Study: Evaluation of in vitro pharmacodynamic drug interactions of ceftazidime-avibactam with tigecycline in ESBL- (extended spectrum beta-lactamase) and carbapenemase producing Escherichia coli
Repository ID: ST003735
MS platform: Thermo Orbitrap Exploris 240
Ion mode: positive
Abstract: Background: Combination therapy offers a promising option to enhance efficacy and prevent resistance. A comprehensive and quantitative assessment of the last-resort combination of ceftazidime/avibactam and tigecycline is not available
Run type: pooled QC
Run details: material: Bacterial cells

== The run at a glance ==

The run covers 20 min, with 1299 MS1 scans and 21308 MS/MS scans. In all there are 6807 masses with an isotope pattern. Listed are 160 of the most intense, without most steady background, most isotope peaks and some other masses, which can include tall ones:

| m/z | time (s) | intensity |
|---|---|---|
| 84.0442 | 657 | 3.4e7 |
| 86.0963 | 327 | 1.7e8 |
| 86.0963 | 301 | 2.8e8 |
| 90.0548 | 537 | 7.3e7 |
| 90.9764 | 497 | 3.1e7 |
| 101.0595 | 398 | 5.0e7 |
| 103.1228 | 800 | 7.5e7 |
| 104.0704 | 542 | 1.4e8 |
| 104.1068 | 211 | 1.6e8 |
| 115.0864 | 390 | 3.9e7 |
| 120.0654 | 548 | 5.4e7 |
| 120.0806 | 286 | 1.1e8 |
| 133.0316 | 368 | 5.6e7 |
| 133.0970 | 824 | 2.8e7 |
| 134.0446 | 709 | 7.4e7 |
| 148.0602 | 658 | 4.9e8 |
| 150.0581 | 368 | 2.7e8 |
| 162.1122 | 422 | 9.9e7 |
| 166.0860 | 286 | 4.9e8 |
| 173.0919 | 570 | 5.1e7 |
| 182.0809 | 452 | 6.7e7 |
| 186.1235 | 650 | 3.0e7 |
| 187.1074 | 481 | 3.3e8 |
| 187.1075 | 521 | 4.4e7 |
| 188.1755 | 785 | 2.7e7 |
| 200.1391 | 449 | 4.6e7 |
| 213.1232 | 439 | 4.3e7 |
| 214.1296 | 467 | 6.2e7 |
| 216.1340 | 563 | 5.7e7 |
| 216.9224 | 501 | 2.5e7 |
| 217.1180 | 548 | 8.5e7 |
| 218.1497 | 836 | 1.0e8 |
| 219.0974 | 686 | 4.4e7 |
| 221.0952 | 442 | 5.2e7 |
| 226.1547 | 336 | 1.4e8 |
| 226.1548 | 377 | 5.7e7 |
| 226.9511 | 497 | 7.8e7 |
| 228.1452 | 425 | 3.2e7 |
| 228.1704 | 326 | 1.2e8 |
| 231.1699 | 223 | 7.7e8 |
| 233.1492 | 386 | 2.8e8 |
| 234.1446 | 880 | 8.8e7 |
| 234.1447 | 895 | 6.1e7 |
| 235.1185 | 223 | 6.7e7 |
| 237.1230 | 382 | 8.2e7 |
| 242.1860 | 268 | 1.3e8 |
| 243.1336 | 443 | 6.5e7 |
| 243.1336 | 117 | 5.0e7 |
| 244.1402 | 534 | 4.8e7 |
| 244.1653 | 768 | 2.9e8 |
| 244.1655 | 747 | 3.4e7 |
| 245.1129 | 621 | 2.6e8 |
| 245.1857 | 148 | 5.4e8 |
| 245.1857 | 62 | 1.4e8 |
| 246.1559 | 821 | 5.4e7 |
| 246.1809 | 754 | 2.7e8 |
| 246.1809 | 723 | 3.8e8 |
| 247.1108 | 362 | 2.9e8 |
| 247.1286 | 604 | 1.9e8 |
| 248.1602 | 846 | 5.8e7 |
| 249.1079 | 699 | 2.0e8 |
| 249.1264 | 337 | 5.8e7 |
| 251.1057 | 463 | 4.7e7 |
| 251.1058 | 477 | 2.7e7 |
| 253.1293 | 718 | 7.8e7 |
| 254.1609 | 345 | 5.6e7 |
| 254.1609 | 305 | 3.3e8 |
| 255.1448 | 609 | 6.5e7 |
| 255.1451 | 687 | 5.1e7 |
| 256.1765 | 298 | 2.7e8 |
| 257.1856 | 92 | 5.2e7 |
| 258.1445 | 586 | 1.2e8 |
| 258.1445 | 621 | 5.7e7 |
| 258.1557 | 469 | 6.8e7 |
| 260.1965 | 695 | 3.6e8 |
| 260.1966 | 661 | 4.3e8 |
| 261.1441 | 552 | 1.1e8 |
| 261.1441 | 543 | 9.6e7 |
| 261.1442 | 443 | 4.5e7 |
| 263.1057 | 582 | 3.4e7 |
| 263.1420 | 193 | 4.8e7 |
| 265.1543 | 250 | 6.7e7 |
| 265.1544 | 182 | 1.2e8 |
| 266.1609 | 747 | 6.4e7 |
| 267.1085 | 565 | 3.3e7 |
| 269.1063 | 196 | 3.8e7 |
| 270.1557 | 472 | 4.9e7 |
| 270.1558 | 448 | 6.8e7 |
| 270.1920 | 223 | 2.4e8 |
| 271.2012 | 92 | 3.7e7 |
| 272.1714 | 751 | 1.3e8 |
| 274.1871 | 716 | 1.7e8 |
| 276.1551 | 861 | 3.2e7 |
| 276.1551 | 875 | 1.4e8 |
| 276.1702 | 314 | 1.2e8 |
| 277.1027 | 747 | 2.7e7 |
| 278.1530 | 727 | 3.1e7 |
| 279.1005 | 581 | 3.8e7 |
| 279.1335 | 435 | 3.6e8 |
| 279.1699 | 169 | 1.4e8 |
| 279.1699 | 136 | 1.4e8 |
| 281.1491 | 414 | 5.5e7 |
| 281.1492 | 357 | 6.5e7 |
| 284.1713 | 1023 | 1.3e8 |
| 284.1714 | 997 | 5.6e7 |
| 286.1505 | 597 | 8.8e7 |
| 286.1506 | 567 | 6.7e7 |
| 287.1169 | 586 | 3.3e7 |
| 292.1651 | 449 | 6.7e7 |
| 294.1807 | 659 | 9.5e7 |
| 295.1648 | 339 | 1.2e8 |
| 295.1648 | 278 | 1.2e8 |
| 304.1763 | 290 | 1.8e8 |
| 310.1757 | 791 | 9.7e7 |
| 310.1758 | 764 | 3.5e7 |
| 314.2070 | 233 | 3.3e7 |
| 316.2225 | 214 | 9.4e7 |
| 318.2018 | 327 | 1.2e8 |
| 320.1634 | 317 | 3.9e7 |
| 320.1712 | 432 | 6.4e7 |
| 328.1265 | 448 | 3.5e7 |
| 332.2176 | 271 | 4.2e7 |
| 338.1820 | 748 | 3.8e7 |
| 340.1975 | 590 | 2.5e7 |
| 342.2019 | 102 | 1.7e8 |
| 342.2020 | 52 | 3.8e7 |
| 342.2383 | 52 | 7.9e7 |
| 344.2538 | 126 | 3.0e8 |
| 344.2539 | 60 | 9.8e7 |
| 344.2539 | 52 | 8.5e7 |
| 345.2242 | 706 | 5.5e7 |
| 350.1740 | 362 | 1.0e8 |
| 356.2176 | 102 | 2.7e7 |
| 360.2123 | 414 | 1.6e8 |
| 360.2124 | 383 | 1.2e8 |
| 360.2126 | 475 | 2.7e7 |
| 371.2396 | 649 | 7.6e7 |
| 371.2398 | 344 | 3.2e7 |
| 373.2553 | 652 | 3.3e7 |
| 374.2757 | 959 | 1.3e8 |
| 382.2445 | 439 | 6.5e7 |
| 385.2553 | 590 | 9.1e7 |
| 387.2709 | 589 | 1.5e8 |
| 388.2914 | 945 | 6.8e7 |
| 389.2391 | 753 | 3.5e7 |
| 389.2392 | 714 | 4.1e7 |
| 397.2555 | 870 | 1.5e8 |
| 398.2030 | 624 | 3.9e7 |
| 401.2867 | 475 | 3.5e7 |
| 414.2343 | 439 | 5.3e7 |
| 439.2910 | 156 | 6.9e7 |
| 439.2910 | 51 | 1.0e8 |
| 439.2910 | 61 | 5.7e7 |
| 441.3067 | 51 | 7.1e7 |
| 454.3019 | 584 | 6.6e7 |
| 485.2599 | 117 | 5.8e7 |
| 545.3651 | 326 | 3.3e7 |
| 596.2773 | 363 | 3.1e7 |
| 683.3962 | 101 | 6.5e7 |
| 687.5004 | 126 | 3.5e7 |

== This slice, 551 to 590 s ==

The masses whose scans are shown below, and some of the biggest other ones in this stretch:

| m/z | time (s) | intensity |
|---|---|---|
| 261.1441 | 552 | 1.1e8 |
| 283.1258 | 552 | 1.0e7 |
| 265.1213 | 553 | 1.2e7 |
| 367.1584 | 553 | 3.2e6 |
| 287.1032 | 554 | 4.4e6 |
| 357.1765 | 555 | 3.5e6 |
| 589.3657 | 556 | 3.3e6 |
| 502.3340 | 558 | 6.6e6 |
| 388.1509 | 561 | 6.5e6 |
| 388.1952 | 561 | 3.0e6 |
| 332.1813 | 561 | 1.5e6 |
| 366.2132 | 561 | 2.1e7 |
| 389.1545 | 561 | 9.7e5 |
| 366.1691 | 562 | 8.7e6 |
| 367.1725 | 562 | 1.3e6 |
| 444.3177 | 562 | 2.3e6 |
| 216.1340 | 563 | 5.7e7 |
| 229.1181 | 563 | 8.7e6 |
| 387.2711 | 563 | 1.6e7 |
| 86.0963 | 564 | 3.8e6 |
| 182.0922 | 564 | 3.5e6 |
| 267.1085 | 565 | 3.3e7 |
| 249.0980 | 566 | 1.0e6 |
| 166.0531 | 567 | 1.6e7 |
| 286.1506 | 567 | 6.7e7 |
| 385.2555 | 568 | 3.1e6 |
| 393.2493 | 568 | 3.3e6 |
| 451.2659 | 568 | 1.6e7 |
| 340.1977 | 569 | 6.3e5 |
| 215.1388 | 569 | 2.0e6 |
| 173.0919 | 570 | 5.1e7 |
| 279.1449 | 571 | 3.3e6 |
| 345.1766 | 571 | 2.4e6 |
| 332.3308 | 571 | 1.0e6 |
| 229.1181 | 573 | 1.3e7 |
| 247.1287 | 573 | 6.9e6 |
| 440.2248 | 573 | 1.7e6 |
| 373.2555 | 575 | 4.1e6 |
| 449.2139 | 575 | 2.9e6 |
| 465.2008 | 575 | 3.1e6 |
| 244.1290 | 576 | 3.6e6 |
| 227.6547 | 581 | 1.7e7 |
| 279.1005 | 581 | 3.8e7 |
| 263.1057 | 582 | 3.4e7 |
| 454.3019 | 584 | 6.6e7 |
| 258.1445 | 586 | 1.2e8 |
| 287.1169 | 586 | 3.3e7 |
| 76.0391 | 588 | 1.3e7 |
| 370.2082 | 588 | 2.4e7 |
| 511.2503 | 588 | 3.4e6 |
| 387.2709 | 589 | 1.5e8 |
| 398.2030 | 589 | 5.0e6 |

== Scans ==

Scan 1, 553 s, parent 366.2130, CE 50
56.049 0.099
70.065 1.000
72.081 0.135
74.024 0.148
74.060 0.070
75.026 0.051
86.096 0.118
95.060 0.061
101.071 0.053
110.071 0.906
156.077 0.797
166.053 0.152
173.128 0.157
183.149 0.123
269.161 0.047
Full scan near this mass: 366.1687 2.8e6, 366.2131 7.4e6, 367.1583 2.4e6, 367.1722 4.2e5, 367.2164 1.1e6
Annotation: [M+H]+ of C17H27N5O4; a weak lead is CCC(C)C(NC(=O)C1CCCN1)C(=O)NC(Cc1cnc[nH]1)C(=O)O or something close to it. (p = 0.51).
Assigned peaks: 56.049 = C3H6N+; 70.065 = C4H8N+; 72.081 = C4H10N+; 74.024 = C2H4NO2+; 74.060 = C3H8NO+; 86.096 = C5H12N+; 95.060 = C5H7N2+; 101.071 = C4H9N2O+; 110.071 = C5H8N3+; 156.077 = C6H10N3O2+; 166.053 = C11H6N2+•; 173.128 = C8H17N2O2+ loss of C9H11N3O2; 183.149 = C10H19N2O+ loss of C7H9N3O3; 269.161 = C12H21N4O3+ loss of C5H7NO
Structure candidates for C17H27N5O4 [M+H]+, most likely first: 18% CCC(C)C(NC(=O)C1CCCN1)C(=O)NC(Cc1cnc[nH]1)C(=O)O; 8% CC(C)CC(NC(=O)C1CCCN1)C(=O)NC(Cc1cnc[nH]1)C(=O)O; 74% other

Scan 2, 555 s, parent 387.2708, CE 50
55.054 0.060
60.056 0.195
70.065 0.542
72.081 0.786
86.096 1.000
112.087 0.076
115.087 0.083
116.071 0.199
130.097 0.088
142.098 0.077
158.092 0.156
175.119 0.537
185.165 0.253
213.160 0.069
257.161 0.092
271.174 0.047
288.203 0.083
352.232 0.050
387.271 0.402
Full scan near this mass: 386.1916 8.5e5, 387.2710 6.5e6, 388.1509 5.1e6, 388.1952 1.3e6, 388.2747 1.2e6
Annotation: [M+H]+ of C17H34N6O4; a weak lead is VIR, CCC(C)C(NC(=O)C(N)C(C)C)C(=O)NC(CCCN=C(N)N)C(=O)O or something close to it. (p = 0.52).
Assigned peaks: 55.054 = C4H7+; 70.065 = C4H8N+; 72.081 = C4H10N+; 86.096 = C5H12N+; 112.087 = C5H10N3+; 115.087 = C5H11N2O+; 116.071 = C5H10NO2+; 130.097 = C5H12N3O+; 142.098 = C6H12N3O+; 158.092 = C6H12N3O2+; 175.119 = C6H15N4O2+; 185.165 = C10H21N2O+; 213.160 = C11H21N2O2+ loss of C6H14N4O2; 257.161 = C11H21N4O3+ loss of C6H14N2O; 288.203 = C12H26N5O3+ loss of C5H9NO; 387.271 = C17H35N6O4+ (precursor)
Structure candidates for C17H34N6O4 [M+H]+, most likely first: 18% VIR, CCC(C)C(NC(=O)C(N)C(C)C)C(=O)NC(CCCN=C(N)N)C(=O)O; 10% valylleucylarginine, CC(C)CC(NC(=O)C(N)C(C)C)C(=O)NC(CCCN=C(N)N)C(=O)O; 72% other

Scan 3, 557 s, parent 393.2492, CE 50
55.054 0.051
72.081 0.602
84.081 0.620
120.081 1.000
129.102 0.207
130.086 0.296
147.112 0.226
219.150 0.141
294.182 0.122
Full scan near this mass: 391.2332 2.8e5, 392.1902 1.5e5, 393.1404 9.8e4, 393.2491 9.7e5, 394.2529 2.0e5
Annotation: [M+H]+ of C20H32N4O4; a weak lead is valylphenylalanyllysine, CC(C)C(N)C(=O)NC(Cc1ccccc1)C(=O)NC(CCCCN)C(=O)O or something close to it. (p = 0.69). Class: Polypeptides.
Assigned peaks: 55.054 = C4H7+; 72.081 = C4H10N+; 84.081 = C5H10N+; 120.081 = C8H10N+; 129.102 = C6H13N2O+; 130.086 = C6H12NO2+; 147.112 = C6H15N2O2+; 219.150 = C13H19N2O+ loss of C7H14N2O3

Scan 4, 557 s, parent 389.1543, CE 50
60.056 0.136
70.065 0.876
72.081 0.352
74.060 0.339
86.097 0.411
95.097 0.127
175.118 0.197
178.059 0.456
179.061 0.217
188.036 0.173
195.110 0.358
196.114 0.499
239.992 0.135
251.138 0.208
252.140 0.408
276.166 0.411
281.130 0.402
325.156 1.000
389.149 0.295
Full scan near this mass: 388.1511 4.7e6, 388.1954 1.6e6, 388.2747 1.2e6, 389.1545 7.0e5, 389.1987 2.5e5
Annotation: Likely formula C14H27N3O6S ([M+Na]+, ion C14H27N3NaO6S+). The selected precursor is its M+1 isotope peak. (p = 0.86)

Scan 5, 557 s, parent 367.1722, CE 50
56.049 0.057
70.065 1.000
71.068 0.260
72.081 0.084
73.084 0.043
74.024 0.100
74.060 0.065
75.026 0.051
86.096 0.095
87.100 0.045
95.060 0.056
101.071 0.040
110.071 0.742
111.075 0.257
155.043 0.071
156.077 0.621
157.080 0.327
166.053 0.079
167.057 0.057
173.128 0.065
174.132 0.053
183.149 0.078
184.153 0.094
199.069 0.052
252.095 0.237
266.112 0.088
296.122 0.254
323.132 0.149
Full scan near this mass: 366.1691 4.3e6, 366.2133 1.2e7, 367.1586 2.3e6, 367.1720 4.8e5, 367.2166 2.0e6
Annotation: Likely formula C14H27N3O6S ([M+H]+, ion C14H28N3O6S+). The selected precursor is its M+1 isotope peak. (p = 0.92) The spectrum may be mixed.

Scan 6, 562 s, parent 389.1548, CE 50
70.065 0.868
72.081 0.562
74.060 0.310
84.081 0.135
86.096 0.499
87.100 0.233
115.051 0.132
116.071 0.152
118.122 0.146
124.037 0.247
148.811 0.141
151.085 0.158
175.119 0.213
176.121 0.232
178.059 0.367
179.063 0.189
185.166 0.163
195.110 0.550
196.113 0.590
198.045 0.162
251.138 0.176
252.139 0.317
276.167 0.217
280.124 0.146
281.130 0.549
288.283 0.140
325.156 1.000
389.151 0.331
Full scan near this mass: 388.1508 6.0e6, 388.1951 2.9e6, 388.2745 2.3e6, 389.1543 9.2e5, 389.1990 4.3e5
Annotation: Likely formula C14H27N3O6S ([M+Na]+, ion C14H27N3NaO6S+). The selected precursor is its M+1 isotope peak. (p = 0.84)

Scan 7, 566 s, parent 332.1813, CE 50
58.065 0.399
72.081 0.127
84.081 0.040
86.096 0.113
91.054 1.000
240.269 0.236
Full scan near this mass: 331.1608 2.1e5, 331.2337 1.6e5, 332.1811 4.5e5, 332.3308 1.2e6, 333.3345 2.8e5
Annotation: Likely formula C14H25N3O6 ([M+H]+, ion C14H26N3O6+). (p = 0.95). Class: Polypeptides.
Assigned peaks: 58.065 = C3H8N+; 72.081 = C4H10N+; 84.081 = C5H10N+; 86.096 = C5H12N+; 91.054 = C7H7+
Structure candidates for C14H25N3O6 [M+H]+, most likely first: 27% Ile-Ala-Glu, CCC(C)C(N)C(=O)NC(C)C(=O)NC(CCC(=O)O)C(=O)O; 13% Ala-Ile-Glu, CCC(C)C(NC(=O)C(C)N)C(=O)NC(CCC(=O)O)C(=O)O; 60% other

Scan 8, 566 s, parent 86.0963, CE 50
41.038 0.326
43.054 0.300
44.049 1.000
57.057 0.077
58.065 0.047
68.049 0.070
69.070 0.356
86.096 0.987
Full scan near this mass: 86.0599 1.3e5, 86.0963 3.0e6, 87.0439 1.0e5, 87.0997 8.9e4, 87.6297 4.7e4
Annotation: Ion formula C5H12N+; adduct and structure open. Possibly formed in the source. (p = 1.00).
Assigned peaks: 41.038 = C3H5+ loss of C2H7N; 43.054 = C3H7+ loss of C2H5N; 44.049 = C2H6N+ loss of C3H6; 58.065 = C3H8N+ loss of C2H4; 69.070 = C5H9+ loss of NH3; 86.096 = C5H12N+ (precursor)

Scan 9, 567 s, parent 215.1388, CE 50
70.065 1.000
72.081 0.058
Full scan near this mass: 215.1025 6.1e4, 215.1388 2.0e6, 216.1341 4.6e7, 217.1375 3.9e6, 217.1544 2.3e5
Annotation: [M+H]+ of C10H18N2O3. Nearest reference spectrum H-Pro-Val-OH, OC(=O)C(NC(=O)C1CCCN1)C(C)C; the fit is partial, so an isomer is as likely.
Assigned peaks: 70.065 = C4H8N+ loss of C6H11NO3; 72.081 = C4H10N+ loss of C6H9NO3

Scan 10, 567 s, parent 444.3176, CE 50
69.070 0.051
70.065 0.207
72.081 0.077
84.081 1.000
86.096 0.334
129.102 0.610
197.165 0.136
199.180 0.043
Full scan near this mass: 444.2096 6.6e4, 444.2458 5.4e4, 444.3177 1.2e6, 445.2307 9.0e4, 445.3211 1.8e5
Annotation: Likely formula C21H41N5O5 ([M+H]+, ion C21H42N5O5+). (p = 0.94).
Assigned peaks: 69.070 = C5H9+; 70.065 = C4H8N+; 72.081 = C4H10N+; 84.081 = C5H10N+; 86.096 = C5H12N+; 129.102 = C6H13N2O+; 197.165 = C11H21N2O+; 199.180 = C11H23N2O+

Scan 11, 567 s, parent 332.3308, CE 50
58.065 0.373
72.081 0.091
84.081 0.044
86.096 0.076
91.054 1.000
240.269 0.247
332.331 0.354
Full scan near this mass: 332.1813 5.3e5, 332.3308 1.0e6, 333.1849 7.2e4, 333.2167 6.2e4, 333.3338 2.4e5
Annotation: Ion formula C23H42N+; adduct and structure open. (p = 1.00).
Assigned peaks: 58.065 = C3H8N+; 72.081 = C4H10N+; 84.081 = C5H10N+; 86.096 = C5H12N+; 91.054 = C7H7+; 240.269 = C16H34N+ loss of C7H8; 332.331 = C23H42N+ (precursor)

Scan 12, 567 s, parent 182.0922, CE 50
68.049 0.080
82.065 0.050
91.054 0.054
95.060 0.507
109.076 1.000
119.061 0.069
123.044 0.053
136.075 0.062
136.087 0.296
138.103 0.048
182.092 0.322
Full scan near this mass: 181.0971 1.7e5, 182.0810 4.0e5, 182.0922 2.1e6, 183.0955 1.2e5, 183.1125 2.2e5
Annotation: Likely formula C8H11N3O2 ([M+H]+, ion C8H12N3O2+). (p = 1.00).
Assigned peaks: 68.049 = C4H6N+ loss of C4H6N2O2; 82.065 = C5H8N+ loss of C3H4N2O2; 91.054 = C7H7+ loss of CH5N3O2; 95.060 = C5H7N2+ loss of C3H5NO2; 109.076 = C6H9N2+ loss of C2H3NO2; 119.061 = C7H7N2+ loss of CH5NO2; 123.044 = C7H7O2+ loss of CH5N3; 136.087 = C7H10N3+ loss of CH2O2; 138.103 = C7H12N3+ loss of CO2; 182.092 = C8H12N3O2+ (precursor)
Structure candidates for C8H11N3O2 [M+H]+, most likely first: 20% CC1NC(C(=O)O)Cc2[nH]cnc21; 10% CC1(C(=O)O)Cc2nc[nH]c2CN1; 4% CC1(C(=O)O)NCCc2[nH]cnc21; 3% Cn1cnc2c1CC(C(=O)O)NC2; 63% other

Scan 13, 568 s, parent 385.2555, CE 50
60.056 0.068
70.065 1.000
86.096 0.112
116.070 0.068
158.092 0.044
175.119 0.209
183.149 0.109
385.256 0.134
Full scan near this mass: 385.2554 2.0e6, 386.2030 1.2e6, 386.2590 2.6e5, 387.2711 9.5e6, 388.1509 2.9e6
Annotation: Likely formula C17H32N6O4 ([M+H]+, ion C17H33N6O4+). (p = 1.00).
Assigned peaks: 70.065 = C4H8N+; 86.096 = C5H12N+; 116.070 = C5H10NO2+; 158.092 = C6H12N3O2+; 175.119 = C6H15N4O2+; 183.149 = C10H19N2O+; 385.256 = C17H33N6O4+ (precursor)
Structure candidates for C17H32N6O4 [M+H]+, most likely first: 34% prolylisoleucylarginine, CCC(C)C(NC(=O)C1CCCN1)C(=O)NC(CCCN=C(N)N)C(=O)O; 5% Pro-Leu-Arg, CC(C)CC(NC(=O)C1CCCN1)C(=O)NC(CCCN=C(N)N)C(=O)O; 61% other

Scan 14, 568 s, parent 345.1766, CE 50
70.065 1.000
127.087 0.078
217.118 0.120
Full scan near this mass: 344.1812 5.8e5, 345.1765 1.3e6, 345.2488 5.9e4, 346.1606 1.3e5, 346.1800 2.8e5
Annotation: Likely formula C14H24N4O6 ([M+H]+, ion C14H25N4O6+). (p = 0.99).
Assigned peaks: 70.065 = C4H8N+; 127.087 = C6H11N2O+; 217.118 = C9H17N2O4+ loss of C5H8N2O2
Structure candidates for C14H24N4O6 [M+H]+, most likely first: 9% CC(N)C(=O)NCC(=O)N1CCCC1C(=O)NC(C(=O)O)C(C)O (in silico); 4% CC(NC(=O)CN)C(=O)N1CCCC1C(=O)NC(C(=O)O)C(C)O (in silico); 87% other

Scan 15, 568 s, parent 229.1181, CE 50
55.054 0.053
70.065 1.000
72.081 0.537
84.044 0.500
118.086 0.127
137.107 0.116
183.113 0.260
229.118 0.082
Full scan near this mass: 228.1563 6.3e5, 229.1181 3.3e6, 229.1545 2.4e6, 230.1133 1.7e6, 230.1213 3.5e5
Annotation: Level 3: C10H16N2O4 | [M+H]+ | Pyroglutamylvaline or isomer | CC(C)C(NC(=O)C1CCC(=O)N1)C(=O)O.
Assigned peaks: 55.054 = C4H7+ loss of C6H10N2O4; 70.065 = C4H8N+ loss of C6H9NO4; 72.081 = C4H10N+ loss of C6H7NO4; 84.044 = C4H6NO+ loss of C6H11NO3; 118.086 = C5H12NO2+ loss of C5H5NO2; 183.113 = C9H15N2O2+ loss of CH2O2; 229.118 = C10H17N2O4+ (precursor)

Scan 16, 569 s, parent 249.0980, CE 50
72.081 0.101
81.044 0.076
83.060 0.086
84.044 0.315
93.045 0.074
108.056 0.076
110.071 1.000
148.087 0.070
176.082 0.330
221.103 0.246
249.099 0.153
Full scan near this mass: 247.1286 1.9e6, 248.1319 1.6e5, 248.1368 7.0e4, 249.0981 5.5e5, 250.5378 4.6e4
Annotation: Ion formula C11H13N4O3+; adduct and structure open. Possibly formed in the source. (p = 1.00).
Assigned peaks: 81.044 = C4H5N2+ loss of C7H8N2O3; 83.060 = C4H7N2+ loss of C7H6N2O3; 84.044 = C4H6NO+ loss of C7H7N3O2; 93.045 = C5H5N2+ loss of C6H8N2O3; 108.056 = C5H6N3+ loss of C6H7NO3; 110.071 = C5H8N3+ loss of C6H5NO3; 148.087 = C8H10N3+ loss of C3H3NO3; 176.082 = C9H10N3O+ loss of C2H3NO2; 221.103 = C10H13N4O2+ loss of CO; 249.099 = C11H13N4O3+ (precursor)

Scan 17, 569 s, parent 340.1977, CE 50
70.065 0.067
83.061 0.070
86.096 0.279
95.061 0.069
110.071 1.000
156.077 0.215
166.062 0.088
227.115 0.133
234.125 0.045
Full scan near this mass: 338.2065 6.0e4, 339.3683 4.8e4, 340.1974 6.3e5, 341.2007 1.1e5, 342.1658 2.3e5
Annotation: Likely formula C15H25N5O4 ([M+H]+, ion C15H26N5O4+). (p = 0.98).
Assigned peaks: 70.065 = C4H8N+; 83.061 = C4H7N2+; 86.096 = C5H12N+; 95.061 = C5H7N2+; 110.071 = C5H8N3+; 156.077 = C6H10N3O2+ loss of C9H16N2O2; 166.062 = C7H8N3O2+ loss of C8H18N2O2; 227.115 = C11H17NO4+•
Structure candidates for C15H25N5O4 [M+H]+, most likely first: 46% CCC(C)C(N)C(=O)NC(Cc1cnc[nH]1)C(=O)NC(C)C(=O)O; 4% CC(C)CC(N)C(=O)NC(Cc1cnc[nH]1)C(=O)NC(C)C(=O)O; 50% other

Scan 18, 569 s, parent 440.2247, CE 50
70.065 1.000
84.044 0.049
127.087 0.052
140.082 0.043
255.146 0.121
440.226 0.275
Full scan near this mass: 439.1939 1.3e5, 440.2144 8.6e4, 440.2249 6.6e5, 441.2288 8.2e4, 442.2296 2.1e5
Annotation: Likely formula C18H29N7O6 ([M+H]+, ion C18H30N7O6+). (p = 0.94).
Assigned peaks: 70.065 = C4H8N+; 84.044 = C4H6NO+; 127.087 = C6H11N2O+; 140.082 = C6H10N3O+; 255.146 = C11H19N4O3+ loss of C7H11N3O3; 440.226 = C18H30N7O6+ (precursor)
Structure candidates for C18H29N7O6 [M+H]+, most likely first: 16% N=C(N)NCCCC(NC(=O)C1CCCN1C(=O)CNC(=O)C1CCC(=O)N1)C(=O)O (in silico); 84% other

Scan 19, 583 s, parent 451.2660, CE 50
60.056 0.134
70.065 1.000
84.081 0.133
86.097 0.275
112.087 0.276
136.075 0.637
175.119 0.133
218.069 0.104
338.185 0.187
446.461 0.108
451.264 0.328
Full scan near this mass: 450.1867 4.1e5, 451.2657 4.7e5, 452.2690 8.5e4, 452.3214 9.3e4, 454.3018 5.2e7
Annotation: [M+H]+ of C21H34N6O5; a weak lead is Arg-Tyr-Ile, CCC(C)C(NC(=O)C(Cc1ccc(O)cc1)NC(=O)C(N)CCCN=C(N)N)C(=O)O or something close to it. (p = 0.52).
Assigned peaks: 70.065 = C4H8N+; 84.081 = C5H10N+; 86.097 = C5H12N+; 112.087 = C5H10N3+; 136.075 = C8H10NO+; 175.119 = C6H15N4O2+; 218.069 = C11H10N2O3+•; 338.185 = C18H22N6O+•; 451.264 = C21H35N6O5+ (precursor)

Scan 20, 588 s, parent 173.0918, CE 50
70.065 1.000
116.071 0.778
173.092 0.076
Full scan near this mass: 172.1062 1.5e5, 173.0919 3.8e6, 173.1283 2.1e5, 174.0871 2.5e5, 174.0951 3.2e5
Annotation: Glycyl-L-proline, NCC(=O)N1CCCC1C(=O)O or a close isomer (C7H12N2O3, [M+H]+). (p = 0.95). Class: Carboxylic acids and derivatives.
Assigned peaks: 70.065 = C4H8N+ loss of C3H5NO3; 116.071 = C5H10NO2+ loss of C2H3NO; 173.092 = C7H13N2O3+ (precursor)

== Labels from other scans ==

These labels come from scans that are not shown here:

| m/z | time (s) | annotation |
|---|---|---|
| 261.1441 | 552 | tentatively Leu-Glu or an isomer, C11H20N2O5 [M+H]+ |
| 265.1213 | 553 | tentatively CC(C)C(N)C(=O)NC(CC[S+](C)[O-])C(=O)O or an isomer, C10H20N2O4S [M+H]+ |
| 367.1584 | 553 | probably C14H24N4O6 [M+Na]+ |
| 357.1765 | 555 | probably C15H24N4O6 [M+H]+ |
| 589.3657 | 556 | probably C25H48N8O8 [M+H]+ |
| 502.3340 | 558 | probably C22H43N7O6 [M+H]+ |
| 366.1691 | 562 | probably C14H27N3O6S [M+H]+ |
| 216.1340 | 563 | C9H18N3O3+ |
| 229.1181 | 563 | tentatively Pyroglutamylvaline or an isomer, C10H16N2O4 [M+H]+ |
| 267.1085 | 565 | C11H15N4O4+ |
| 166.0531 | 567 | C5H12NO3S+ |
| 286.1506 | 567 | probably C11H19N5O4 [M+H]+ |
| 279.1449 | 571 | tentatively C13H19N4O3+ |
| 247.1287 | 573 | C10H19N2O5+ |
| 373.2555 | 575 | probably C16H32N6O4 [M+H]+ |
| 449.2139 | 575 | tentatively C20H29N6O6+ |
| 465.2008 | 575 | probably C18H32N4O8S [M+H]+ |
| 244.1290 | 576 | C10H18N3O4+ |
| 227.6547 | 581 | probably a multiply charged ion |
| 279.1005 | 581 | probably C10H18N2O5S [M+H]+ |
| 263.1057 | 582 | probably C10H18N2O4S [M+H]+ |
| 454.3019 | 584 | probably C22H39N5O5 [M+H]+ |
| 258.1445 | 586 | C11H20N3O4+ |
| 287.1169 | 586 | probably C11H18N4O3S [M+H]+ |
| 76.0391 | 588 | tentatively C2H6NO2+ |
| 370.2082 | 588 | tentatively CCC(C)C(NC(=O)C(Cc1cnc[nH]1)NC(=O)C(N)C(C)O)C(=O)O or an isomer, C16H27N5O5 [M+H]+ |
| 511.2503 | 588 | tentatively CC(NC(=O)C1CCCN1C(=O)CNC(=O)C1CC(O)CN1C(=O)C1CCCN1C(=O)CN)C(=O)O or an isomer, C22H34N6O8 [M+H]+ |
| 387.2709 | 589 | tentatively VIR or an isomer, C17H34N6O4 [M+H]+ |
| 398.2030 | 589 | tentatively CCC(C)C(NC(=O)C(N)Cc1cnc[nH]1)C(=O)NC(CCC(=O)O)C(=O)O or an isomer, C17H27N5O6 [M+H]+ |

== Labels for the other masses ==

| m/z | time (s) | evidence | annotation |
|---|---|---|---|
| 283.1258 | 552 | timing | probably [M+Na]+ of the molecule that gives 261.1441 (tentatively Leu-Glu or an isomer) |
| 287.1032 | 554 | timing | probably [M+Na]+ of the molecule that gives 265.1213 (tentatively CC(C)C(N)C(=O)NC(CC[S+](C)[O-])C(=O)O or an isomer) |
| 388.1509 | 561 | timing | probably [M+Na]+ of the molecule that gives 366.1691 (C14H27N3O6S) |
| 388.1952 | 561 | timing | probably [M+Na]+ of the molecule that gives 366.2132 (C17H27N5O4) |
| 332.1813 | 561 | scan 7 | probably C14H25N3O6 [M+H]+ |
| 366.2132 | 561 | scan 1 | tentatively CCC(C)C(NC(=O)C1CCCN1)C(=O)NC(Cc1cnc[nH]1)C(=O)O or an isomer, C17H27N5O4 [M+H]+ |
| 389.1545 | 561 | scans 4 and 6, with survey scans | probably an isotope peak of 388.1509 |
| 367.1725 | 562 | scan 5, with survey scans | probably an isotope peak of 366.1691 |
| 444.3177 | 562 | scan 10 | probably C21H41N5O5 [M+H]+ |
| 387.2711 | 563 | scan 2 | tentatively VIR or an isomer, C17H34N6O4 [M+H]+ |
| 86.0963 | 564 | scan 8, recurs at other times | C5H12N+ (perhaps background, or a peak's tail) |
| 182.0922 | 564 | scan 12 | probably C8H11N3O2 [M+H]+ |
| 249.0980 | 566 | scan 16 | C11H13N4O3+ |
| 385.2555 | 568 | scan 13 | probably C17H32N6O4 [M+H]+ |
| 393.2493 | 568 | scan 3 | tentatively valylphenylalanyllysine or an isomer, C20H32N4O4 [M+H]+ |
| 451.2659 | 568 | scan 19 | tentatively Arg-Tyr-Ile or an isomer, C21H34N6O5 [M+H]+ |
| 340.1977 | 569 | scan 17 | probably C15H25N5O4 [M+H]+ |
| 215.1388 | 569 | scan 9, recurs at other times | tentatively H-Pro-Val-OH or an isomer, C10H18N2O3 [M+H]+ (perhaps background, or a peak's tail) |
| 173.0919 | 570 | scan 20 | Glycyl-L-proline or an isomer, C7H12N2O3 [M+H]+ |
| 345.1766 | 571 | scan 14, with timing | probably [2M+H]+ of the molecule that gives 173.0919 (Glycyl-L-proline or an isomer) |
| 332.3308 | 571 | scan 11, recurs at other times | C23H42N+ (perhaps background, or a peak's tail) |
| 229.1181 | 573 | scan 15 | tentatively Pyroglutamylvaline or an isomer, C10H16N2O4 [M+H]+ |
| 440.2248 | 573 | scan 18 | probably C18H29N7O6 [M+H]+ |

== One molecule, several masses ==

- At 552 s, 2 masses probably come from one molecule, tentatively Leu-Glu or an isomer (C11H20N2O5): 261.1441 [M+H]+ and 283.1258 [M+Na]+.
- At 553 s, 2 masses probably come from one molecule, tentatively CC(C)C(N)C(=O)NC(CC[S+](C)[O-])C(=O)O or an isomer (C10H20N2O4S): 265.1213 [M+H]+ and 287.1032 [M+Na]+.
- At 561 s, 2 masses probably come from one molecule, tentatively CCC(C)C(NC(=O)C1CCCN1)C(=O)NC(Cc1cnc[nH]1)C(=O)O or an isomer (C17H27N5O4): 366.2132 [M+H]+ and 388.1952 [M+Na]+.
- At 562 s, 2 masses probably come from one molecule, C14H27N3O6S: 366.1691 [M+H]+ and 388.1509 [M+Na]+.
- At 570 s, 2 masses probably come from one molecule, Glycyl-L-proline or an isomer (C7H12N2O3): 173.0919 [M+H]+ and 345.1766 [2M+H]+.